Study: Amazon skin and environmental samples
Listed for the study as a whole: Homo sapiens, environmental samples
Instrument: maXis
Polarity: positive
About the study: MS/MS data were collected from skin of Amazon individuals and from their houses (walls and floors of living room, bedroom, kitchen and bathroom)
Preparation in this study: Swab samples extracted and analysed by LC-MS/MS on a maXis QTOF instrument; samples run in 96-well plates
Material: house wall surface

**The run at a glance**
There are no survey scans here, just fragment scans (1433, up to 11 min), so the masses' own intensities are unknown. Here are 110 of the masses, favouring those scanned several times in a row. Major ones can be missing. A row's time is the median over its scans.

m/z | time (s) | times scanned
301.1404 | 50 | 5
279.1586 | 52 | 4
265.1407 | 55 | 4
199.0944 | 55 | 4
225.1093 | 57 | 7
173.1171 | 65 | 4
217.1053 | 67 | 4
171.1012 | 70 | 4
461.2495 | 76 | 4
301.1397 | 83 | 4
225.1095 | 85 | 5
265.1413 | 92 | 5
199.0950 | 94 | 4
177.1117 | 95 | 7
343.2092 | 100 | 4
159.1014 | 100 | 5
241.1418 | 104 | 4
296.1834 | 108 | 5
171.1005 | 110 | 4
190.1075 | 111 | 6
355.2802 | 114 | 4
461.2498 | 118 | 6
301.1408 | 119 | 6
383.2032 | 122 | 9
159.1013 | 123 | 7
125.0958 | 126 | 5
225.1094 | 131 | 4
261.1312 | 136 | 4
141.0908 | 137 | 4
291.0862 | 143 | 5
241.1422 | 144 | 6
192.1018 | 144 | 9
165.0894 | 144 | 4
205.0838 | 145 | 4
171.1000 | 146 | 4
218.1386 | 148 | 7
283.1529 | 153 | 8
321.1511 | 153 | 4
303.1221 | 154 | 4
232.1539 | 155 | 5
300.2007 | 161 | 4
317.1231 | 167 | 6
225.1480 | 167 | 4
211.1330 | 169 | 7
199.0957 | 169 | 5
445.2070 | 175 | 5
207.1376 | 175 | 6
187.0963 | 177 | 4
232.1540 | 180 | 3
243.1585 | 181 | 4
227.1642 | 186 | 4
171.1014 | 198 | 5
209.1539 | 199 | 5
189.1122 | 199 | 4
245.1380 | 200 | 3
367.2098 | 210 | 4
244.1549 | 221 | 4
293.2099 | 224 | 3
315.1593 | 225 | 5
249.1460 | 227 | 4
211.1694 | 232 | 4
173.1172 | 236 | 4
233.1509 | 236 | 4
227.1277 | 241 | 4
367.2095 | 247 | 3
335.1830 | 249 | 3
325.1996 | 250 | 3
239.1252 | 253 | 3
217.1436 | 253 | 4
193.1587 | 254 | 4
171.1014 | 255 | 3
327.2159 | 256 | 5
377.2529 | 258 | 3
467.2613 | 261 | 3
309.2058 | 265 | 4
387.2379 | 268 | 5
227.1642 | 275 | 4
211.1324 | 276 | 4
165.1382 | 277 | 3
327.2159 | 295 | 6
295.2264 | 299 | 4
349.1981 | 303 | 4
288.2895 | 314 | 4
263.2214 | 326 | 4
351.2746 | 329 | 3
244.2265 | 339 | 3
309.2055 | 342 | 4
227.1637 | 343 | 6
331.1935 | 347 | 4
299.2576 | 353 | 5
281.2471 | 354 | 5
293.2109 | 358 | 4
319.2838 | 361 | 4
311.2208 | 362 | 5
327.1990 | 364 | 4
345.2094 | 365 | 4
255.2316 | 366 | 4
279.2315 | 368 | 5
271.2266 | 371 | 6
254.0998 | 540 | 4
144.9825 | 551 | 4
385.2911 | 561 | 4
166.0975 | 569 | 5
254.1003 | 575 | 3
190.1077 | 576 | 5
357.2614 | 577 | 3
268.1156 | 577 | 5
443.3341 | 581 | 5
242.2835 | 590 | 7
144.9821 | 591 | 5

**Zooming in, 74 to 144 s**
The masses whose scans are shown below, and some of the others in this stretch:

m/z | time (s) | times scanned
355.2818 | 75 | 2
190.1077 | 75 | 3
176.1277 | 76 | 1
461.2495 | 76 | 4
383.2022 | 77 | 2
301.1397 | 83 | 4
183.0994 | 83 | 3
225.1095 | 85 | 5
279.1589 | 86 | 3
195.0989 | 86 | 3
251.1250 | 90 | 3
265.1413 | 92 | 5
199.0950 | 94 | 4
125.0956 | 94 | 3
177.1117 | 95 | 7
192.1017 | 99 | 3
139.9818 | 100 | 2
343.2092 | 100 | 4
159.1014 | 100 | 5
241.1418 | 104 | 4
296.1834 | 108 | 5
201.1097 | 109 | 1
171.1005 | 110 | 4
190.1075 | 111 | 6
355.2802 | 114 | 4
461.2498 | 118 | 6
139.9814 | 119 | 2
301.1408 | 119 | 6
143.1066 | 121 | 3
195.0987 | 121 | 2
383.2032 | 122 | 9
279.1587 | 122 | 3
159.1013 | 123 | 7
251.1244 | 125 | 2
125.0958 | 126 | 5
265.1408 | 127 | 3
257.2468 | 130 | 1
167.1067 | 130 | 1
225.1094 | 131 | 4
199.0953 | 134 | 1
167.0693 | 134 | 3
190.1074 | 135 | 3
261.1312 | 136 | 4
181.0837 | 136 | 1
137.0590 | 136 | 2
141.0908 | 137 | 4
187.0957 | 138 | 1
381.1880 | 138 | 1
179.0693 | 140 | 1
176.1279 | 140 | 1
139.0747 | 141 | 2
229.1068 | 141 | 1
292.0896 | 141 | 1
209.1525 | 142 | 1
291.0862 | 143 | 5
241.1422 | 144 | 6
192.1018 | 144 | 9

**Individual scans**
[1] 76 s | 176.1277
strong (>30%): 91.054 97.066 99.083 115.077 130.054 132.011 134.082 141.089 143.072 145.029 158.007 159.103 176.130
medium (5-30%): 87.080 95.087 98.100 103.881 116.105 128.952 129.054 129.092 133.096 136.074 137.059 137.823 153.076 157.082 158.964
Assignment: Tentative composition C8H18NO3+. Much of the strong signal is not assigned to this ion.

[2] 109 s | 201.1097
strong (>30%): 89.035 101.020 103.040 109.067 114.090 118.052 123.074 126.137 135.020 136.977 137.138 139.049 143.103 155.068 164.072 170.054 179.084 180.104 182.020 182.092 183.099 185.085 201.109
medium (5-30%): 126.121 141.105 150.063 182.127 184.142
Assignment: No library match. Formula: undetermined. Mass differences fit H2O to 183.099, C2H6O to 155.068.

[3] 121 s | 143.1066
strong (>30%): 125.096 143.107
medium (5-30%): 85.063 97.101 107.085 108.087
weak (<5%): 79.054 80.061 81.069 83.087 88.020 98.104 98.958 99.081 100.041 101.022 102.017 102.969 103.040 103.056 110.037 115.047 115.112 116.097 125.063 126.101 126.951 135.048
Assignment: C8H15O2+; most likely C8H14O2 as [M+H]+. No structure assigned. Confidence 0.83. Class: Lactones.
Ranked candidates for C8H14O2 [M+H]+:
CCCC1CCCC(=O)O1 (0.23)
gamma-Octanolactone, CCCCC1CCC(=O)O1 (0.14)
4,6-dimethyloxepan-2-one, CC1COC(=O)CC(C)C1 (0.10)
other (0.53)
Assigned peaks:
143.107 = precursor
125.096 = C8H13O+ loss of H2O
115.112 = C7H15O+ loss of CO
107.085 = C8H11+ loss of 2 H2O
99.081 = C6H11O+ loss of C2H4O
97.101 = C7H13+ loss of CH2O2
83.087 = C6H11+ loss of C2H4O2
81.069 = C6H9+ loss of C2H6O2
79.054 = C6H7+

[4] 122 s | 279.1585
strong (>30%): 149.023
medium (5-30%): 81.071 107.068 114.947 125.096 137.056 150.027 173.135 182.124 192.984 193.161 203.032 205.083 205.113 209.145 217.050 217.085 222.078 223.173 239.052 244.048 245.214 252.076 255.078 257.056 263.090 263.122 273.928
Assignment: [M+H]+ of C16H22O4; a weak lead is Dibutyl phthalate, CCCCOC(=O)c1ccccc1C(=O)OCCCC or something close to it. Confidence 0.55. Class: Benzene and substituted derivatives.
Ranked candidates for C16H22O4 [M+H]+:
Dibutyl phthalate, CCCCOC(=O)c1ccccc1C(=O)OCCCC (0.08)
Butyl isobutyl phthalate, CCCCOC(=O)c1ccccc1C(=O)OCC(C)C (0.04)
Octyl hydrogen phthalate, CCCCCCCCOC(=O)c1ccccc1C(=O)O (0.03)
other (0.85)
Assigned peaks:
217.085 = C13H13O3+
149.023 = C8H5O3+
125.096 = C8H13O+

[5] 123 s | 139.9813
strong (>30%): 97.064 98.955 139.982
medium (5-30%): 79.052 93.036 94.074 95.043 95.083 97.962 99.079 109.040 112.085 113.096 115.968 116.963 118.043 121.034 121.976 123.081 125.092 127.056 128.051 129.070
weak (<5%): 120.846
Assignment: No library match. Formula: undetermined.

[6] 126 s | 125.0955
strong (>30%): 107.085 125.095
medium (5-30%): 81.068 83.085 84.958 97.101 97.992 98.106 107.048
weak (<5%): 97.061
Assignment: Tentative composition C8H13O+. This scan alone may not settle the call. Confidence 0.69.
Assigned peaks:
125.095 = precursor
107.085 = C8H11+ loss of H2O
97.101 = C7H13+ loss of CO
83.085 = C6H11+ loss of C2H2O

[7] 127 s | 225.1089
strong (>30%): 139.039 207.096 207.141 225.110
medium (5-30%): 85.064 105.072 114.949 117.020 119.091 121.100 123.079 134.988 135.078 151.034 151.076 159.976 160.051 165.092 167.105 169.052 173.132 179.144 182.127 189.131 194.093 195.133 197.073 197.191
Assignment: Tentative composition C10H18NaO4+. This scan alone may not settle the call.

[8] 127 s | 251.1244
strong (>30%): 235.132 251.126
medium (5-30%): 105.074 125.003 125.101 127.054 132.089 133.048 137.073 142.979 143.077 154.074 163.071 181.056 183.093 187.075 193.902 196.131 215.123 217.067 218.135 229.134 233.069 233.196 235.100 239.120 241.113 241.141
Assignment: Tentative composition C12H20NaO4+. This scan alone may not settle the call. Much of the strong signal is not assigned to this ion.

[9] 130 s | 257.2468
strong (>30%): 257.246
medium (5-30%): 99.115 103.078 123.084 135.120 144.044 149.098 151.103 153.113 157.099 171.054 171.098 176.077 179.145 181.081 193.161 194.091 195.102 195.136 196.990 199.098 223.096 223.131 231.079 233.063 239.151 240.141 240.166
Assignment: Tentative composition C16H33O2+. This scan alone may not settle the call. Much of the strong signal is not assigned to this ion.

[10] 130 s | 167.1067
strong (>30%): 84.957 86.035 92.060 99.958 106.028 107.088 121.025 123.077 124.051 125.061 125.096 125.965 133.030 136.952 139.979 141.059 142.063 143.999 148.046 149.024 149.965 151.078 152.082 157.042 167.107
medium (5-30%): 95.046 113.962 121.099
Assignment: Composition C10H15O2+; not identified further. Much of the strong signal is not assigned to this ion.

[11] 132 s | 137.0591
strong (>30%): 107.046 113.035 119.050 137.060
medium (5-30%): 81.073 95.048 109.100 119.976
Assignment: Tentative composition C8H9O2+.

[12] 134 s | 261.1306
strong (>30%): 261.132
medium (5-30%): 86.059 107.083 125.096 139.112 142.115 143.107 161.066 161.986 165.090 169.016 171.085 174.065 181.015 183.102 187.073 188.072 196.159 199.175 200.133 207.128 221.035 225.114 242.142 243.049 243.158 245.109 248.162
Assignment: Tentative composition C10H22NaO6+. Another ion of the same compound would help confirm this.

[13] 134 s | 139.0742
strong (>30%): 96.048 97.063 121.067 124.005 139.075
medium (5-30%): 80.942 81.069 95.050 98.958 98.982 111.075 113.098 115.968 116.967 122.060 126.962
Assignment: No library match. Formula: undetermined. Mass differences fit C2H2O to 97.063. Fragments with one fitting formula: 81.069 C6H9+.

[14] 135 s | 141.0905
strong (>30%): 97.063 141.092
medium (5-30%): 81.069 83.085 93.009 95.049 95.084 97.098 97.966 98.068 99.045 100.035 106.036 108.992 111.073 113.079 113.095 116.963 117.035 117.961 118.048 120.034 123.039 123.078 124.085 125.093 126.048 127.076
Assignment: Tentative composition C8H13O2+.

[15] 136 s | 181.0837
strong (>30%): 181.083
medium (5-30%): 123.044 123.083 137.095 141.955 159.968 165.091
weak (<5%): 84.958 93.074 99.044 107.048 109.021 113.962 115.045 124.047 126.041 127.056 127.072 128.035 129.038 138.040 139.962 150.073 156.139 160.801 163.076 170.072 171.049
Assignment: Composition C8H14NaO3+; not identified further. Another ion of the same compound would help confirm this.

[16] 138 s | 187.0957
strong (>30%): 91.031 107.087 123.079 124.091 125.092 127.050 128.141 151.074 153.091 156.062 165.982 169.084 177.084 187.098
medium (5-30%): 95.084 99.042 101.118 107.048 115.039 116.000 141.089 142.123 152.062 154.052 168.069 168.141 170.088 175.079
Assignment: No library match. Formula: undetermined. Mass differences fit H2O to 169.084, 2 H2O to 151.074, CH2O2 + H2O to 123.079. Fragments with one fitting formula: 127.050 C5H7N2O2+, 115.039 C5H7O3+.

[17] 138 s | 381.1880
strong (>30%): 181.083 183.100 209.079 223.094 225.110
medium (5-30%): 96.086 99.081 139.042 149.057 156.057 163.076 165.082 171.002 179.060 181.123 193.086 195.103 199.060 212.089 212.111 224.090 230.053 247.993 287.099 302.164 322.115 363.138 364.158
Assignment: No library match. Formula: undetermined. Mass differences fit C3H9N to 322.115. Fragments with one fitting formula: 99.081 C6H11O+.

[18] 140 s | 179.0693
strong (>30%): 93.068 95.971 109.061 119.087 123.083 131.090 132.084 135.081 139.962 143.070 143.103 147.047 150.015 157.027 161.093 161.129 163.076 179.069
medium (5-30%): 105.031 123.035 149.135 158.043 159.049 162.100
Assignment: Tentative composition C8H12NaO3+. Another ion of the same compound would help confirm this. Much of the strong signal is not assigned to this ion.

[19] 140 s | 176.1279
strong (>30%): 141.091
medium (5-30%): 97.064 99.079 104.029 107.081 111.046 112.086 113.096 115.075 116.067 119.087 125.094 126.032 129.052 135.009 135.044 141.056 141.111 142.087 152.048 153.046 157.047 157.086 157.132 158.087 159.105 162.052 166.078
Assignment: Composition C8H18NO3+; not identified further. Much of the strong signal is not assigned to this ion.

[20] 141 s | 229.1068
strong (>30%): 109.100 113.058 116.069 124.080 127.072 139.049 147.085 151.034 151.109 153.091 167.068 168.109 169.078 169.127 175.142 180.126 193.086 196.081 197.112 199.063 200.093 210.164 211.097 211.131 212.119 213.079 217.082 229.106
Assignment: Tentative composition C11H17O5+. This scan alone may not settle the call. Much of the strong signal is not assigned to this ion.

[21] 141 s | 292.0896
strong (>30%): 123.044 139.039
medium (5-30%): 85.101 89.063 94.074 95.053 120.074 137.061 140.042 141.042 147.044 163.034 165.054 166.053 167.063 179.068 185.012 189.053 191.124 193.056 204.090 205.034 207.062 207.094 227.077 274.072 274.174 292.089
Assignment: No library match. Formula: undetermined. Fragments with one fitting formula: 139.039 C7H7O3+, 85.101 C6H13+.

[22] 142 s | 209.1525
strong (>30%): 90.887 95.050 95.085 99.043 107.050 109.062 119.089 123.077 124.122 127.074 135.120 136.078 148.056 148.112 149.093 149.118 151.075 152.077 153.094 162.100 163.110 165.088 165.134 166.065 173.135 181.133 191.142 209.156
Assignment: Tentative composition C13H21O2+. This scan alone may not settle the call. Much of the strong signal is not assigned to this ion.

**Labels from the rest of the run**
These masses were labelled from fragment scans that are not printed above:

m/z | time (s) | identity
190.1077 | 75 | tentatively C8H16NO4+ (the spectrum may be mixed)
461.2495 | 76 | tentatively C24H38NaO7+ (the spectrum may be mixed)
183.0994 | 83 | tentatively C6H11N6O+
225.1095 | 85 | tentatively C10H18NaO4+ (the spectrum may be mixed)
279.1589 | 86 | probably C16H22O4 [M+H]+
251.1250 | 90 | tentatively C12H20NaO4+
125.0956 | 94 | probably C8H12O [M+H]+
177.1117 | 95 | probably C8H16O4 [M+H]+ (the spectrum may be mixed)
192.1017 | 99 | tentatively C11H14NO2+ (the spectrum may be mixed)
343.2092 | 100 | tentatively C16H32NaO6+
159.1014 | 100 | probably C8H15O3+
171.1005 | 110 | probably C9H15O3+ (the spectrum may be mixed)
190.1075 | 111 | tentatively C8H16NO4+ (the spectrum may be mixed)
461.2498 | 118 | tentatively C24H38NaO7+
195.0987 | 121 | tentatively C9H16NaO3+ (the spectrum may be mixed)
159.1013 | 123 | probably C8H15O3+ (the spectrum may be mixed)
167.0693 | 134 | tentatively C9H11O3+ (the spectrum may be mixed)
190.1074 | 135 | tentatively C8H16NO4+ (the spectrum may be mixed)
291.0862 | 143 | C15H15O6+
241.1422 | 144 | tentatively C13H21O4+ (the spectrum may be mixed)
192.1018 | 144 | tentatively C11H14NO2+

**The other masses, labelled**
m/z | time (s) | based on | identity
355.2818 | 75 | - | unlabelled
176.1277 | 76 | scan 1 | tentatively C8H18NO3+ (the spectrum may be mixed)
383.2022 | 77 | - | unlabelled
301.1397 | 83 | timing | probably [M+Na]+ of the molecule that gives 279.1589 (C16H22O4)
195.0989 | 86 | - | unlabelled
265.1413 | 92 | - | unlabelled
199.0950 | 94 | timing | probably [M+Na]+ of the molecule that gives 177.1117 (C8H16O4)
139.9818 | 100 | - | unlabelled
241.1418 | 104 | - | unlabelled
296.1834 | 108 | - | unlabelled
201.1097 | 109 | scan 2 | unlabelled
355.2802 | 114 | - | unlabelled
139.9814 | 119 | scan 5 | unlabelled
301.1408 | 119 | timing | probably [M+Na]+ of the molecule that gives 279.1587 (tentatively Dibutyl phthalate or an isomer), usually a lab contaminant
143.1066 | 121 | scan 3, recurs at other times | probably C8H14O2 [M+H]+ (perhaps background, or a peak's tail)
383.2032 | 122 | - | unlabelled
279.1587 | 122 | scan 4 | tentatively Dibutyl phthalate or an isomer, C16H22O4 [M+H]+, usually a lab contaminant
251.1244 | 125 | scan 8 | tentatively C12H20NaO4+ (the spectrum may be mixed)
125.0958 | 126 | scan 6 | tentatively C8H13O+
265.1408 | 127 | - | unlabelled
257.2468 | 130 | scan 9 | tentatively C16H33O2+ (the spectrum may be mixed)
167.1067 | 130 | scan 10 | probably C10H15O2+ (the spectrum may be mixed)
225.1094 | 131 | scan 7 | tentatively C10H18NaO4+
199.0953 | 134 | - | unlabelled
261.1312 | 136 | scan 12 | tentatively C10H22NaO6+
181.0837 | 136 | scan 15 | probably C8H14NaO3+
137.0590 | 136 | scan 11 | tentatively C8H9O2+
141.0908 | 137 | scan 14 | tentatively C8H13O2+
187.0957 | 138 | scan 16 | unlabelled
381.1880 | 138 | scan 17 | unlabelled
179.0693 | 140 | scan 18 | tentatively C8H12NaO3+ (the spectrum may be mixed)
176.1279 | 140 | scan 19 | probably C8H18NO3+ (the spectrum may be mixed)
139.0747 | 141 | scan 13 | unlabelled
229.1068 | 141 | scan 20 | tentatively C11H17O5+ (the spectrum may be mixed)
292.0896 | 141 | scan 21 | unlabelled
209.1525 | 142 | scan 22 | tentatively C13H21O2+ (the spectrum may be mixed)

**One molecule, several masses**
- At 86 s, 2 masses probably come from one molecule, C16H22O4: 279.1589 [M+H]+ and 301.1397 [M+Na]+.
- At 95 s, 2 masses probably come from one molecule, C8H16O4: 177.1117 [M+H]+ and 199.0950 [M+Na]+.
- At 122 s, 2 masses probably come from one molecule, tentatively Dibutyl phthalate or an isomer (C16H22O4), usually a lab contaminant: 279.1587 [M+H]+ and 301.1408 [M+Na]+.